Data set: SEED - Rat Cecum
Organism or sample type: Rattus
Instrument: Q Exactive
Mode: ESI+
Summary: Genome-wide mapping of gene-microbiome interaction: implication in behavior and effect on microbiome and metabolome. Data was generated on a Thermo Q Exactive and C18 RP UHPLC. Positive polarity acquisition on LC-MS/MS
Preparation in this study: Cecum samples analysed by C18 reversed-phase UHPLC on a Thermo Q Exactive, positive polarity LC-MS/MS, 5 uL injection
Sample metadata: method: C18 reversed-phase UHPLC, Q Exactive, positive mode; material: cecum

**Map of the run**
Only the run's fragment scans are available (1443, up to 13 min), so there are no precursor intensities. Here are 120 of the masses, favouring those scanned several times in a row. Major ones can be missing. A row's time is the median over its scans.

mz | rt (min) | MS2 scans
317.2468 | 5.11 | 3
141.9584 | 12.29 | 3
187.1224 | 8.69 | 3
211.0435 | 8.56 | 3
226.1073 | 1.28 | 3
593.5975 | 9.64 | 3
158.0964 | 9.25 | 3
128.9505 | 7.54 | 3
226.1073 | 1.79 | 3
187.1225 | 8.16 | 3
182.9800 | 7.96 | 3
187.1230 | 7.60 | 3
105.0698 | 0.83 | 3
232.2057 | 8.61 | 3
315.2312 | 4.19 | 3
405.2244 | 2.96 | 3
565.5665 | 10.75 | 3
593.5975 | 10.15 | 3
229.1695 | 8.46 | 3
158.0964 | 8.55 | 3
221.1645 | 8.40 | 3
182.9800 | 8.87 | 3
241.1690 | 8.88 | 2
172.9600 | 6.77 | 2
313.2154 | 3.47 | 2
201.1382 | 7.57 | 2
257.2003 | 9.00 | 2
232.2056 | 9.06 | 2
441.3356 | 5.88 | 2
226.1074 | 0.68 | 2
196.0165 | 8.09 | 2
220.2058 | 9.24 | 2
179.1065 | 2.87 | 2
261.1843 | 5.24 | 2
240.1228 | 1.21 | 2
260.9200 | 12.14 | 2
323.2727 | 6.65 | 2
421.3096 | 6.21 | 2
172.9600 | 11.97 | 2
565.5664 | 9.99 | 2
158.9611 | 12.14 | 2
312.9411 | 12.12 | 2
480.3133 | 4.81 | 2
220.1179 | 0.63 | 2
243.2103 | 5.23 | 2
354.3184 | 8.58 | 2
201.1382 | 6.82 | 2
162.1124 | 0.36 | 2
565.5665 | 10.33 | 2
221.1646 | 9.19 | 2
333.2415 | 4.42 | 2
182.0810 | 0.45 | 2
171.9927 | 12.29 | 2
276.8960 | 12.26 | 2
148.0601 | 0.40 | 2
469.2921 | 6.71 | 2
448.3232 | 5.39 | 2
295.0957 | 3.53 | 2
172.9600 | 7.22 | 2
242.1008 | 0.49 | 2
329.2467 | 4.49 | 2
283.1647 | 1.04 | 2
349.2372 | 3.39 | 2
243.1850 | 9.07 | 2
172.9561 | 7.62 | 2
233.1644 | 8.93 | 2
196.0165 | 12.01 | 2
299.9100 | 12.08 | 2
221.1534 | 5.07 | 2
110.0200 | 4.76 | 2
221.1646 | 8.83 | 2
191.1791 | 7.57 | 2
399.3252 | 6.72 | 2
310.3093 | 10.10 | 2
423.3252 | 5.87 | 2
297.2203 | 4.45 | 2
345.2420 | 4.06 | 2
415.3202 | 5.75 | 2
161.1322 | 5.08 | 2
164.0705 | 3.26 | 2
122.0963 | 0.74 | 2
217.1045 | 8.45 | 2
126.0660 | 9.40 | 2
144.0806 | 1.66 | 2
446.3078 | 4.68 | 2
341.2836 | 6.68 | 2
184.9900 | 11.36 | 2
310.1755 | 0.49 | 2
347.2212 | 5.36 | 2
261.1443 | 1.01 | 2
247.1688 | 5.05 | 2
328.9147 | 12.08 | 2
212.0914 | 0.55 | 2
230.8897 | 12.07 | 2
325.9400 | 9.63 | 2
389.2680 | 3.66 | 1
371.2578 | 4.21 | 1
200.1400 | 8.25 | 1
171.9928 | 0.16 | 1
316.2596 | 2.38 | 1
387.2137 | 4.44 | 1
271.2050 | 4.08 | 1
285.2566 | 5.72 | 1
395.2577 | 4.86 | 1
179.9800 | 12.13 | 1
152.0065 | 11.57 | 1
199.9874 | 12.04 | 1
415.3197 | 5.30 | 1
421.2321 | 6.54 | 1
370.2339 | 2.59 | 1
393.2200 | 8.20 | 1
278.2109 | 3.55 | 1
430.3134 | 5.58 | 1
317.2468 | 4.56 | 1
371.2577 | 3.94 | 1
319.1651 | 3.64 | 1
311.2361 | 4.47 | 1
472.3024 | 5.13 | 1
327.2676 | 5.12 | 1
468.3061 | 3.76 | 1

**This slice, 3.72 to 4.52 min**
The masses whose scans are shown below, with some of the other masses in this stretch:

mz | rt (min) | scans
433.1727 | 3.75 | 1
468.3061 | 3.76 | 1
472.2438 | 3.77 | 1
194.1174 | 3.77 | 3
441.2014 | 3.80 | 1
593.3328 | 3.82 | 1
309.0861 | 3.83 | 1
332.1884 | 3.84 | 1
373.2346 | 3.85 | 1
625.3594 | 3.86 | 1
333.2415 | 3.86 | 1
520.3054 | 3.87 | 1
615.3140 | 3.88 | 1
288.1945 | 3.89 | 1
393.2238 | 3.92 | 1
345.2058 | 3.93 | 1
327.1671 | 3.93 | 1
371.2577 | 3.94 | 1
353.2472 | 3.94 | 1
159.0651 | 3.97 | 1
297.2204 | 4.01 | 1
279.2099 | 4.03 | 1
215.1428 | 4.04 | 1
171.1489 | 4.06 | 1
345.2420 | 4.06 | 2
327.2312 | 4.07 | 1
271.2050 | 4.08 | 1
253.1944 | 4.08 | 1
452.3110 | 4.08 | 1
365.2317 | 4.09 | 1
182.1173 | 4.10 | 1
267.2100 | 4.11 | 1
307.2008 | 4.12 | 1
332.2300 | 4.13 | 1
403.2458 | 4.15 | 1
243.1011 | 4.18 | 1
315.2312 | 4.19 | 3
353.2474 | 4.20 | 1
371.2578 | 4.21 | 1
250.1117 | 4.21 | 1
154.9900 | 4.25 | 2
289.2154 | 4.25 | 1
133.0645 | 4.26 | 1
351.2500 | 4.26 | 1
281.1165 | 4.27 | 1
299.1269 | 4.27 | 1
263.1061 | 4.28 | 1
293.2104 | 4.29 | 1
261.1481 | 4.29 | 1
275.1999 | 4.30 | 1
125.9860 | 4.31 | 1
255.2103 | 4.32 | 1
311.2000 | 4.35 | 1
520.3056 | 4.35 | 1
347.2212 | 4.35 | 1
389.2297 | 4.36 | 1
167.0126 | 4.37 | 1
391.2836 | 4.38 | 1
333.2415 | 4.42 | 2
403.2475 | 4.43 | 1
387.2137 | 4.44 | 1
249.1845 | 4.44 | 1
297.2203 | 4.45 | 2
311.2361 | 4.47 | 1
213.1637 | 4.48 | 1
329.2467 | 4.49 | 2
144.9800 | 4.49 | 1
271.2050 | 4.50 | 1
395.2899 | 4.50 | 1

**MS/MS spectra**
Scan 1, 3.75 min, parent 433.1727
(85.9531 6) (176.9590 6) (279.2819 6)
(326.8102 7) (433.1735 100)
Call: Best ion formula, uncertain: C23H26N2NaO5+. A better scan would help confirm this.

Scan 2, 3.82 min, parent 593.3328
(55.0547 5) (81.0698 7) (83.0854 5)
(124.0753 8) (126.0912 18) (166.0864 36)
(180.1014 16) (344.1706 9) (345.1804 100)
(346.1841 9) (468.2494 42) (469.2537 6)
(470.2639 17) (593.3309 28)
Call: [M+H]+ of C33H44N4O6; best candidate, uncertain: Urobilinogen, CCC1=C(C)C(Cc2[nH]c(Cc3[nH]c(CC4NC(=O)C(C)=C4CC)c(C)c3CCC(=O)O)c(CCC(=O)O)c2C)NC1=O. Estimated probability 0.54. Class: Tetrapyrroles and derivatives.
Candidates for C33H44N4O6 [M+H]+, with the chance of each:
0.54 Urobilinogen, CCC1=C(C)C(Cc2[nH]c(Cc3[nH]c(CC4NC(=O)C(C)=C4CC)c(C)c3CCC(=O)O)c(CCC(=O)O)c2C)NC1=O
0.46 other
Annotated peaks:
593.3309 C33H45N4O6+ (precursor)
470.2639 C26H36N3O5+ (loss of C7H9NO)
468.2494 C26H34N3O5+ (loss of C7H11NO)
345.1804 C19H25N2O4+
180.1014 C10H14NO2+
166.0864 C9H12NO2+
126.0912 C7H12NO+
124.0753 C7H10NO+
83.0854 C6H11+
81.0698 C6H9+
55.0547 C4H7+

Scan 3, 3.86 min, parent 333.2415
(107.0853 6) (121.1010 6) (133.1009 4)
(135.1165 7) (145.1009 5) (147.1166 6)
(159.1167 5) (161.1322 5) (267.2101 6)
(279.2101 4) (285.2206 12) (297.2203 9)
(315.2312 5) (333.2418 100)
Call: Tentatively Alfaxalone, CC(=O)C1CCC2C3CCC4CC(O)CCC4(C)C3C(=O)CC12C or a related isomer (C21H32O3, [M+H]+). Estimated probability 0.63. Class: Steroids and steroid derivatives.
Candidates for C21H32O3 [M+H]+, with the chance of each:
0.47 Alfaxalone, CC(=O)C1CCC2C3CCC4CC(O)CCC4(C)C3C(=O)CC12C
0.06 CC(=O)C1CCC2C3CCC4CC(O)CCC4(C)C3C3OC3C12C
0.47 other
Annotated peaks:
333.2418 C21H33O3+ (precursor)
315.2312 C21H31O2+ (loss of H2O)
297.2203 C21H29O+ (loss of 2 H2O)
285.2206 C20H29O+ (loss of CH4O2)
279.2101 C21H27+ (loss of 3 H2O)
267.2101 C20H27+
161.1322 C12H17+ (loss of C9H16O3)
159.1167 C12H15+ (loss of C9H18O3)
147.1166 C11H15+ (loss of C10H18O3)
145.1009 C11H13+ (loss of C10H20O3)
135.1165 C10H15+ (loss of C11H18O3)
133.1009 C10H13+
121.1010 C9H13+
107.0853 C8H11+

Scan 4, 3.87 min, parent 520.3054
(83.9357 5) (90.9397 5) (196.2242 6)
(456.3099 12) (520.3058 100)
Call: Best ion formula, uncertain: C27H47NNaO5S+. A better scan would help confirm this.

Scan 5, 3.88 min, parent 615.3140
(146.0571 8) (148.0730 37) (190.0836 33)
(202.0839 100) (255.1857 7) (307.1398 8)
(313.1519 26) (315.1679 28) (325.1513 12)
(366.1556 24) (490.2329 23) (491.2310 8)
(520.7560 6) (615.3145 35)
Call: Appears at about the same time as scan 2, and the two masses fit one molecule, C33H44N4O6, as [M+H]+ there and [M+Na]+ here. [M+Na]+ of C33H44N4O6; best candidate, uncertain: Urobilinogen, CCC1=C(C)C(Cc2[nH]c(Cc3[nH]c(CC4NC(=O)C(C)=C4CC)c(C)c3CCC(=O)O)c(CCC(=O)O)c2C)NC1=O. Estimated probability 0.69. Class: Tetrapyrroles and derivatives.
Candidates for C33H44N4O6 [M+Na]+, with the chance of each:
0.69 Urobilinogen, CCC1=C(C)C(Cc2[nH]c(Cc3[nH]c(CC4NC(=O)C(C)=C4CC)c(C)c3CCC(=O)O)c(CCC(=O)O)c2C)NC1=O
0.08 CCC1=C(C)C(Cc2[nH]c(Cc3[nH]c(CC4NC(=O)C(CC)=C4C)c(C)c3CCC(=O)O)c(CCC(=O)O)c2C)NC1=O
0.23 other
Annotated peaks:
615.3145 C33H44N4NaO6+ (precursor)
315.1679 C16H24N2NaO3+
313.1519 C16H22N2NaO3+
307.1398 C14H19N4O4+
255.1857 C17H23N2+
202.0839 C10H13NNaO2+
190.0836 C9H13NNaO2+
148.0730 C7H11NNaO+
146.0571 C7H9NNaO+

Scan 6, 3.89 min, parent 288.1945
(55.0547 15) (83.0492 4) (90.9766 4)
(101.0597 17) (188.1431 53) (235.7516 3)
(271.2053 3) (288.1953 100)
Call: Best ion formula, uncertain: C18H26NO2+. A better scan would help confirm this. Estimated probability 0.74.
Annotated peaks:
288.1953 C18H26NO2+ (precursor)
188.1431 C13H18N+ (loss of C5H8O2)
101.0597 C5H9O2+ (loss of C13H17N)
83.0492 C5H7O+
55.0547 C4H7+

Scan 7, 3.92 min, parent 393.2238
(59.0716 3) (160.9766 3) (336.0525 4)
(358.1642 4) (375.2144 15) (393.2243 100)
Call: Ion C20H34NaO6+, likely [M+Na]+ of C20H34O6; structure open. Estimated probability 0.77.
Candidates for C20H34O6 [M+Na]+, with the chance of each:
0.27 6-keto-PGF1a, CCCCCC(O)C=CC1C(O)CC(O)C1CC(=O)CCCCC(=O)O
0.07 Kalmanol, CC1(O)CC2(O)CC(O)C3(O)C(CC(O)C3(C)C)C(C)(O)C3CCC1C32
0.04 grayanotoxin III, CC1(O)CC23CC(O)C4(O)C(CC(O)C4(C)C)C(C)(O)C2CCC1C3O
0.62 other
Annotated peaks:
393.2243 C20H34NaO6+ (precursor)
375.2144 C20H32NaO5+ (loss of H2O)

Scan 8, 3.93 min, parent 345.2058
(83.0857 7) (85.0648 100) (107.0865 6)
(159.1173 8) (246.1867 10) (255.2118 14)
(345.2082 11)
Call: Best ion formula, uncertain: C21H29O4+. Estimated probability 0.86.
Candidates for C21H28O4 [M+H]+, with the chance of each:
0.10 Cc1c(C(O)C2CCCCC2)oc2ccc(OCC3CCCO3)cc12
0.03 Cc1c(C(O)C2CCCCC2)oc2ccc(OC3CCOCC3)cc12
0.87 other
Annotated peaks:
345.2082 C21H29O4+ (precursor)
159.1173 C12H15+ (loss of C9H14O4)
85.0648 C5H9O+
83.0857 C6H11+

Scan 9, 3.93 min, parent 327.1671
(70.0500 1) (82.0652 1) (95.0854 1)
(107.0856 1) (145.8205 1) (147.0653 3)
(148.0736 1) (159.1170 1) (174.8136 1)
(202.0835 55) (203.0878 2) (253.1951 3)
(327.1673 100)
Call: Best ion formula, uncertain: C17H24N2NaO3+. Estimated probability 0.69.
Annotated peaks:
327.1673 C17H24N2NaO3+ (precursor)
202.0835 C10H13NNaO2+ (loss of C7H11NO)

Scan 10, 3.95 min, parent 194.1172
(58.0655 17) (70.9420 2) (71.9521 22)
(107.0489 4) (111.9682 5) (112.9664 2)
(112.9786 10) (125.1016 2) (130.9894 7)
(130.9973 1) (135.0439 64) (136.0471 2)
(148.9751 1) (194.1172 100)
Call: Ion C11H16NO2+, likely [M]+ of C11H16NO2; structure open. Estimated probability 0.81.
Candidates for C11H16NO2 [M]+, with the chance of each:
0.48 (4-carboxyphenyl)methyl-trimethylazanium, C[N+](C)(C)Cc1ccc(C(=O)O)cc1
0.03 (3-carboxyphenyl)methyl-trimethylazanium, C[N+](C)(C)Cc1cccc(C(=O)O)c1
0.49 other
Annotated peaks:
194.1172 C11H16NO2+ (precursor)
135.0439 C8H7O2+ (loss of C3H9N)
107.0489 C7H7O+ (loss of C4H9NO)
58.0655 C3H8N+ (loss of C8H8O2)

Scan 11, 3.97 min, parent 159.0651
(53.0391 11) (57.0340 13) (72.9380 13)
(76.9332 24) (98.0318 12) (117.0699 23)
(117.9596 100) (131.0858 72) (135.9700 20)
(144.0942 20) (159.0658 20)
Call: Best ion formula, uncertain: C7H11O4+. A better scan would help confirm this.

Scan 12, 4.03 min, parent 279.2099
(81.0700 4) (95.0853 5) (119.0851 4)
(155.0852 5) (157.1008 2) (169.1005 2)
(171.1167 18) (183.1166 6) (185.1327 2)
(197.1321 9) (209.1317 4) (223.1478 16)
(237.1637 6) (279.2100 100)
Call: Best ion formula, uncertain: C21H27+. Estimated probability 0.65.
Annotated peaks:
279.2100 C21H27+ (precursor)
237.1637 C18H21+ (loss of C3H6)
223.1478 C17H19+ (loss of C4H8)
209.1317 C16H17+ (loss of C5H10)
197.1321 C15H17+ (loss of C6H10)
185.1327 C14H17+ (loss of C7H10)
183.1166 C14H15+ (loss of C7H12)
171.1167 C13H15+ (loss of C8H12)
169.1005 C13H13+ (loss of C8H14)
157.1008 C12H13+ (loss of C9H14)
155.0852 C12H11+ (loss of C9H16)
119.0851 C9H11+ (loss of C12H16)
95.0853 C7H11+ (loss of C14H16)
81.0700 C6H9+ (loss of C15H18)

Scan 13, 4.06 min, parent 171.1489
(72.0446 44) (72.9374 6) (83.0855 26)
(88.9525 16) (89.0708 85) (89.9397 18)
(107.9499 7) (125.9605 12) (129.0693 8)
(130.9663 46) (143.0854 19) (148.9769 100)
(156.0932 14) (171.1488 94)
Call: Best ion formula, uncertain: C9H19N2O+.

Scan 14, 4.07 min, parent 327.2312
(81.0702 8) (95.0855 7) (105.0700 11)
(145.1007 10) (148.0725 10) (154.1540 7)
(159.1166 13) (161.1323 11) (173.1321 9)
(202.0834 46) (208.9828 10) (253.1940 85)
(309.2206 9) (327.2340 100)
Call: Precursor loses H2O to 309.2206. Low-mass fragments fit 173.1321 C13H17+, 161.1323 C12H17+, 159.1166 C12H15+, 145.1007 C11H13+, 105.0700 C8H9+, 95.0855 C7H11+, 81.0702 C6H9+.

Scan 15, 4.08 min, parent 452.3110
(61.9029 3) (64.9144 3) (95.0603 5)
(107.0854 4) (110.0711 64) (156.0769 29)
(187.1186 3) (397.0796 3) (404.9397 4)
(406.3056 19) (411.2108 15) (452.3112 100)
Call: Ion C24H42N3O5+, likely [M+H]+ of C24H41N3O5; structure open. Estimated probability 0.79.
Candidates for C24H41N3O5 [M+H]+, with the chance of each:
0.12 O=C(O)CCCCCCCCCCCCCCCCC(=O)NC(Cc1cnc[nH]1)C(=O)O (in silico)
0.07 O=C(CCCCCCCC1OC1CCCCCCCCO)NC(Cc1cnc[nH]1)C(=O)O (in silico)
0.81 other
Annotated peaks:
452.3112 C24H42N3O5+ (precursor)
406.3056 C23H40N3O3+ (loss of CH2O2)
156.0769 C6H10N3O2+
110.0711 C5H8N3+
107.0854 C8H11+
95.0603 C5H7N2+

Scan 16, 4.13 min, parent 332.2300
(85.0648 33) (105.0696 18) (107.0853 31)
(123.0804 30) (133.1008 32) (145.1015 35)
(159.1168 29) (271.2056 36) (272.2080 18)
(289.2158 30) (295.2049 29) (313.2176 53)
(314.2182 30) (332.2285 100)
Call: Composition C21H31O3+; not identified further. What was isolated is the M+1 isotope of that ion. Estimated probability 0.97.

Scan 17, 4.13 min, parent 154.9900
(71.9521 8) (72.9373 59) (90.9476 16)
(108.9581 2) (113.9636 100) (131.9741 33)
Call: Likely inorganic or metal-containing ion. Estimated probability 0.80.

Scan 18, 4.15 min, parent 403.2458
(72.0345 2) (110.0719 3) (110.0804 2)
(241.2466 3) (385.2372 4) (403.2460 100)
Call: Composition C24H35O5+; not identified further. A better scan would help confirm this.

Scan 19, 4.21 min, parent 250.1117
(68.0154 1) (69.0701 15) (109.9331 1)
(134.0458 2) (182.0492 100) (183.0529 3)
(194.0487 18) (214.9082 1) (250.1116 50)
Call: [M+H]+ of C11H15N5S; best candidate, uncertain: N-(3-methylbut-2-enyl)-2-methylsulfanyl-7H-purin-6-amine, CSc1nc(NCC=C(C)C)c2[nH]cnc2n1. Estimated probability 0.62.
Candidates for C11H15N5S [M+H]+, with the chance of each:
0.62 N-(3-methylbut-2-enyl)-2-methylsulfanyl-7H-purin-6-amine, CSc1nc(NCC=C(C)C)c2[nH]cnc2n1
0.38 other
Annotated peaks:
250.1116 C11H16N5S+ (precursor)
194.0487 C7H8N5S+ (loss of C4H8)
182.0492 C6H8N5S+ (loss of C5H8)
69.0701 C5H9+ (loss of C6H7N5S)

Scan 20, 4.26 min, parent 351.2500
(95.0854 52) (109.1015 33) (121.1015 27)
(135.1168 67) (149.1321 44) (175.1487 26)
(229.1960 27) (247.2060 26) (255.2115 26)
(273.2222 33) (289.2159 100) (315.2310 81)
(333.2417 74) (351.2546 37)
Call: Best ion formula, uncertain: C21H35O4+. Estimated probability 0.80.
Annotated peaks:
351.2546 C21H35O4+ (precursor)
333.2417 C21H33O3+ (loss of H2O)
315.2310 C21H31O2+ (loss of 2 H2O)
289.2159 C19H29O2+ (loss of C2H6O2)
247.2060 C17H27O+ (loss of C4H8O3)
175.1487 C13H19+ (loss of C8H16O4)
149.1321 C11H17+
135.1168 C10H15+
121.1015 C9H13+
109.1015 C8H13+
95.0854 C7H11+

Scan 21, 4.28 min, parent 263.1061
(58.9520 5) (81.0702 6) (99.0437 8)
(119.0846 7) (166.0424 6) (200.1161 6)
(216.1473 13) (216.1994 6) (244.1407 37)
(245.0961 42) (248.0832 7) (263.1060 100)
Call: Best ion formula, uncertain: C18H15O2+.

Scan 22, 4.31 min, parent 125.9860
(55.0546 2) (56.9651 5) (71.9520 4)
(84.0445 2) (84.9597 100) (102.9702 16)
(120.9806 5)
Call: Likely calcium adduct ion: CaC3H4NO2+. Estimated probability 0.65.

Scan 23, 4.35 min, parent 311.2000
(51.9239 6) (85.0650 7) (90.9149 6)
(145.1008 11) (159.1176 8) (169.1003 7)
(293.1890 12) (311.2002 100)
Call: Ion C21H27O2+, likely [M+H]+ of C21H26O2; structure open. Estimated probability 0.85. Class: Steroids and steroid derivatives.
Candidates for C21H26O2 [M+H]+, with the chance of each:
0.43 CC(=O)C1CCC2=C3C=CC4=CC(=O)CCC4(C)C3CCC21C
0.03 CC#CC1CC2(C)C(=O)CCC2C2CC=C3CC(=O)CCC3C12
0.03 CC(=O)C1=CC=C2C3=CCC4CC(=O)CCC4(C)C3CCC12C
0.51 other
Annotated peaks:
311.2002 C21H27O2+ (precursor)
293.1890 C21H25O+ (loss of H2O)
169.1003 C13H13+ (loss of C8H14O2)
159.1176 C12H15+ (loss of C9H12O2)
145.1008 C11H13+ (loss of C10H14O2)
85.0650 C5H9O+

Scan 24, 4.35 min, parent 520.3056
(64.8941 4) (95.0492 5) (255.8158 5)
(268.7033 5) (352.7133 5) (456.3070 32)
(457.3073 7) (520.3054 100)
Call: Best ion formula, uncertain: C27H47NNaO5S+. Estimated probability 0.64.
Annotated peaks:
520.3054 C27H47NNaO5S+ (precursor)
456.3070 C26H43NNaO4+ (loss of CH4OS)
95.0492 C6H7O+

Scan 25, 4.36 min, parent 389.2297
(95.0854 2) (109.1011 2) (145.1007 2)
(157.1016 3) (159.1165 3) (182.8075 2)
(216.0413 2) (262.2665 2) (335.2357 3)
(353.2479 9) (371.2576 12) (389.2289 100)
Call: Best ion formula, uncertain: C21H34NaO5+. A better scan would help confirm this.

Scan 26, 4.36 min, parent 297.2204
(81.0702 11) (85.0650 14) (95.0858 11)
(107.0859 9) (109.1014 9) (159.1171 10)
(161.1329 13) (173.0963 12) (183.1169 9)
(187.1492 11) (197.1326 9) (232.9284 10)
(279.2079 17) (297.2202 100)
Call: Composition C21H29O+; not identified further. Estimated probability 0.99. Class: Steroids and steroid derivatives.
Candidates, with the chance of each:
0.17 CC(=O)C1CCC2C3=CC=C4C=CCCC4(C)C3CCC12C as [M+H]+
0.17 7-Dehydropregnenolone, CC(=O)C1CCC2C3=CC=C4CC(O)CCC4(C)C3CCC12C as [M+H-H2O]+
0.66 other
Annotated peaks:
297.2202 C21H29O+ (precursor)
197.1326 C15H17+ (loss of C6H12O)
183.1169 C14H15+ (loss of C7H14O)
173.0963 C12H13O+ (loss of C9H16)
161.1329 C12H17+ (loss of C9H12O)
159.1171 C12H15+ (loss of C9H14O)
109.1014 C8H13+ (loss of C13H16O)
107.0859 C8H11+ (loss of C13H18O)
95.0858 C7H11+
85.0650 C5H9O+
81.0702 C6H9+

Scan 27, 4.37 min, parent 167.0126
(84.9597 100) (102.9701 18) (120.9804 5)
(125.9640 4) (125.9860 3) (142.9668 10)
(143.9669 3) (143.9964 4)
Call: Likely inorganic or metal-containing ion. Estimated probability 0.80.

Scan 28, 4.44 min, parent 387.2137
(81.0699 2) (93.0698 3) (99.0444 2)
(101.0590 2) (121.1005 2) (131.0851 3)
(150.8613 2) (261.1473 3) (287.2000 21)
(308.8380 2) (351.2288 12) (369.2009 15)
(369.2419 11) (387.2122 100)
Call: Best ion formula, uncertain: C21H32NaO5+.

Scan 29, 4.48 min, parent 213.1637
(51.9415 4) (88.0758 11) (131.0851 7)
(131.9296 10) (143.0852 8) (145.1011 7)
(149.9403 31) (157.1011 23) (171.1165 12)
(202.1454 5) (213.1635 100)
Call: Composition C16H21+; not identified further.

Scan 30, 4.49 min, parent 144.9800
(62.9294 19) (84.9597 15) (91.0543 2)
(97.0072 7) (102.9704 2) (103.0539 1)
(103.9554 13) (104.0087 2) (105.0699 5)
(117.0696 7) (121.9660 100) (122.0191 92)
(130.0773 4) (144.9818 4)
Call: Likely inorganic or metal-containing ion. Estimated probability 0.80.

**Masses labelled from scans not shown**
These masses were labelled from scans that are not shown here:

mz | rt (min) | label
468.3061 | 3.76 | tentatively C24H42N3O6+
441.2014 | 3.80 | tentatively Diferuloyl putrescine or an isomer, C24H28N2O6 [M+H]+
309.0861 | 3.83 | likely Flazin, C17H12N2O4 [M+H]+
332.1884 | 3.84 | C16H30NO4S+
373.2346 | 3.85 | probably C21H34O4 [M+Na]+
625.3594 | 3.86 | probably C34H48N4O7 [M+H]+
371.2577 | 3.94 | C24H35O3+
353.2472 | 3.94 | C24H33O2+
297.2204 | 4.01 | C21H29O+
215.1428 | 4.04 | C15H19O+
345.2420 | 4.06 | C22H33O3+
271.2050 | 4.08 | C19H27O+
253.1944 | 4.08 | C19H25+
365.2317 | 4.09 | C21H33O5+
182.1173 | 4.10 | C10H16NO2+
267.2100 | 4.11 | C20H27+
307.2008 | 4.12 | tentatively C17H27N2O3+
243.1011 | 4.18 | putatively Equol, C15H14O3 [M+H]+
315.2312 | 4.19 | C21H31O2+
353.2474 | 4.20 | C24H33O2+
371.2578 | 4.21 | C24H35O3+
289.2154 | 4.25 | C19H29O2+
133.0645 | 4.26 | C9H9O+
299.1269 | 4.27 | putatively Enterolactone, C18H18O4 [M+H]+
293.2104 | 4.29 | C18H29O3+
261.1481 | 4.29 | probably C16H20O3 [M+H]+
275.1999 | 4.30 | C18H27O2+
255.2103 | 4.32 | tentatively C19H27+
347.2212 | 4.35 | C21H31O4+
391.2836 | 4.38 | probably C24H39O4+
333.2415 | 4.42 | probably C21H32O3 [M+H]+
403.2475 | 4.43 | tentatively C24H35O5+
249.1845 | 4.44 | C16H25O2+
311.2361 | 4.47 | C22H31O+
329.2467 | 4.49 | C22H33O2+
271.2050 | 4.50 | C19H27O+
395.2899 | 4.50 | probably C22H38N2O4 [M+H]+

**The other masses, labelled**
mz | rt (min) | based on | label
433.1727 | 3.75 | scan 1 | tentatively C23H26N2NaO5+
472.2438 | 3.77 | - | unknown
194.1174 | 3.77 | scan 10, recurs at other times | probably C11H16NO2 [M]+ (perhaps background, or a peak's tail)
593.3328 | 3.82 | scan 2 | tentatively Urobilinogen, C33H44N4O6 [M+H]+
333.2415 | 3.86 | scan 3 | tentatively Alfaxalone or an isomer, C21H32O3 [M+H]+
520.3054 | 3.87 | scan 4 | tentatively C27H47NNaO5S+
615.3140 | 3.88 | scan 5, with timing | probably [M+Na]+ of the molecule that gives 593.3328 (tentatively Urobilinogen)
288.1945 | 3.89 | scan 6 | tentatively C18H26NO2+
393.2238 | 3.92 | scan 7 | probably C20H34O6 [M+Na]+
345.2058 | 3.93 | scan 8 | tentatively C21H29O4+
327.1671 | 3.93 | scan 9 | tentatively C17H24N2NaO3+
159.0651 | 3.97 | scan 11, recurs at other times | tentatively C7H11O4+ (perhaps background, or a peak's tail)
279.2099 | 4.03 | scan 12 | tentatively C21H27+
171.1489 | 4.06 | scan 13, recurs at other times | tentatively C9H19N2O+ (perhaps background, or a peak's tail)
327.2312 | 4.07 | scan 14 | unknown
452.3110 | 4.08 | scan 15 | probably C24H41N3O5 [M+H]+
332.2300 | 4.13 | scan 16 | perhaps an isotope peak of C21H31O3+
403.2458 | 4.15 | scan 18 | probably C24H35O5+
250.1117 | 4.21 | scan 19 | tentatively N-(3-methylbut-2-enyl)-2-methylsulfanyl-7H-purin-6-amine, C11H15N5S [M+H]+
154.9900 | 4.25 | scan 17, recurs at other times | probably an inorganic or metal-containing ion (perhaps background, or a peak's tail)
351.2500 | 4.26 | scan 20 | tentatively C21H35O4+
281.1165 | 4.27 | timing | probably [M+H-H2O]+ of the molecule that gives 299.1269 (putatively Enterolactone)
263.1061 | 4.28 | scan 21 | tentatively C18H15O2+
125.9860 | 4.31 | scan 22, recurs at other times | probably a calcium adduct ion (perhaps background, or a peak's tail)
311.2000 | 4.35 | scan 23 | probably C21H26O2 [M+H]+
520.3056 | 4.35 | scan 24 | tentatively C27H47NNaO5S+
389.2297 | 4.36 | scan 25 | tentatively C21H34NaO5+
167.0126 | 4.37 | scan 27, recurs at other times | probably an inorganic or metal-containing ion (perhaps background, or a peak's tail)
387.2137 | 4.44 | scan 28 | tentatively C21H32NaO5+
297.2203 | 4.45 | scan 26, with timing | probably [M+H-2H2O]+ of the molecule that gives 333.2415 (C21H32O3)
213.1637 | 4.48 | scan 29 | probably C16H21+
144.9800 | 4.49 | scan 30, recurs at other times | probably an inorganic or metal-containing ion (perhaps background, or a peak's tail)

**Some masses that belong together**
- At 3.82 min, 2 masses probably come from one molecule, tentatively Urobilinogen (C33H44N4O6): 593.3328 [M+H]+ and 615.3140 [M+Na]+.
- At 4.27 min, 2 masses probably come from one molecule, putatively Enterolactone (C18H18O4): 299.1269 [M+H]+ and 281.1165 [M+H-H2O]+.
- At 4.42 min, 2 masses probably come from one molecule, C21H32O3: 333.2415 [M+H]+ and 297.2203 [M+H-2H2O]+.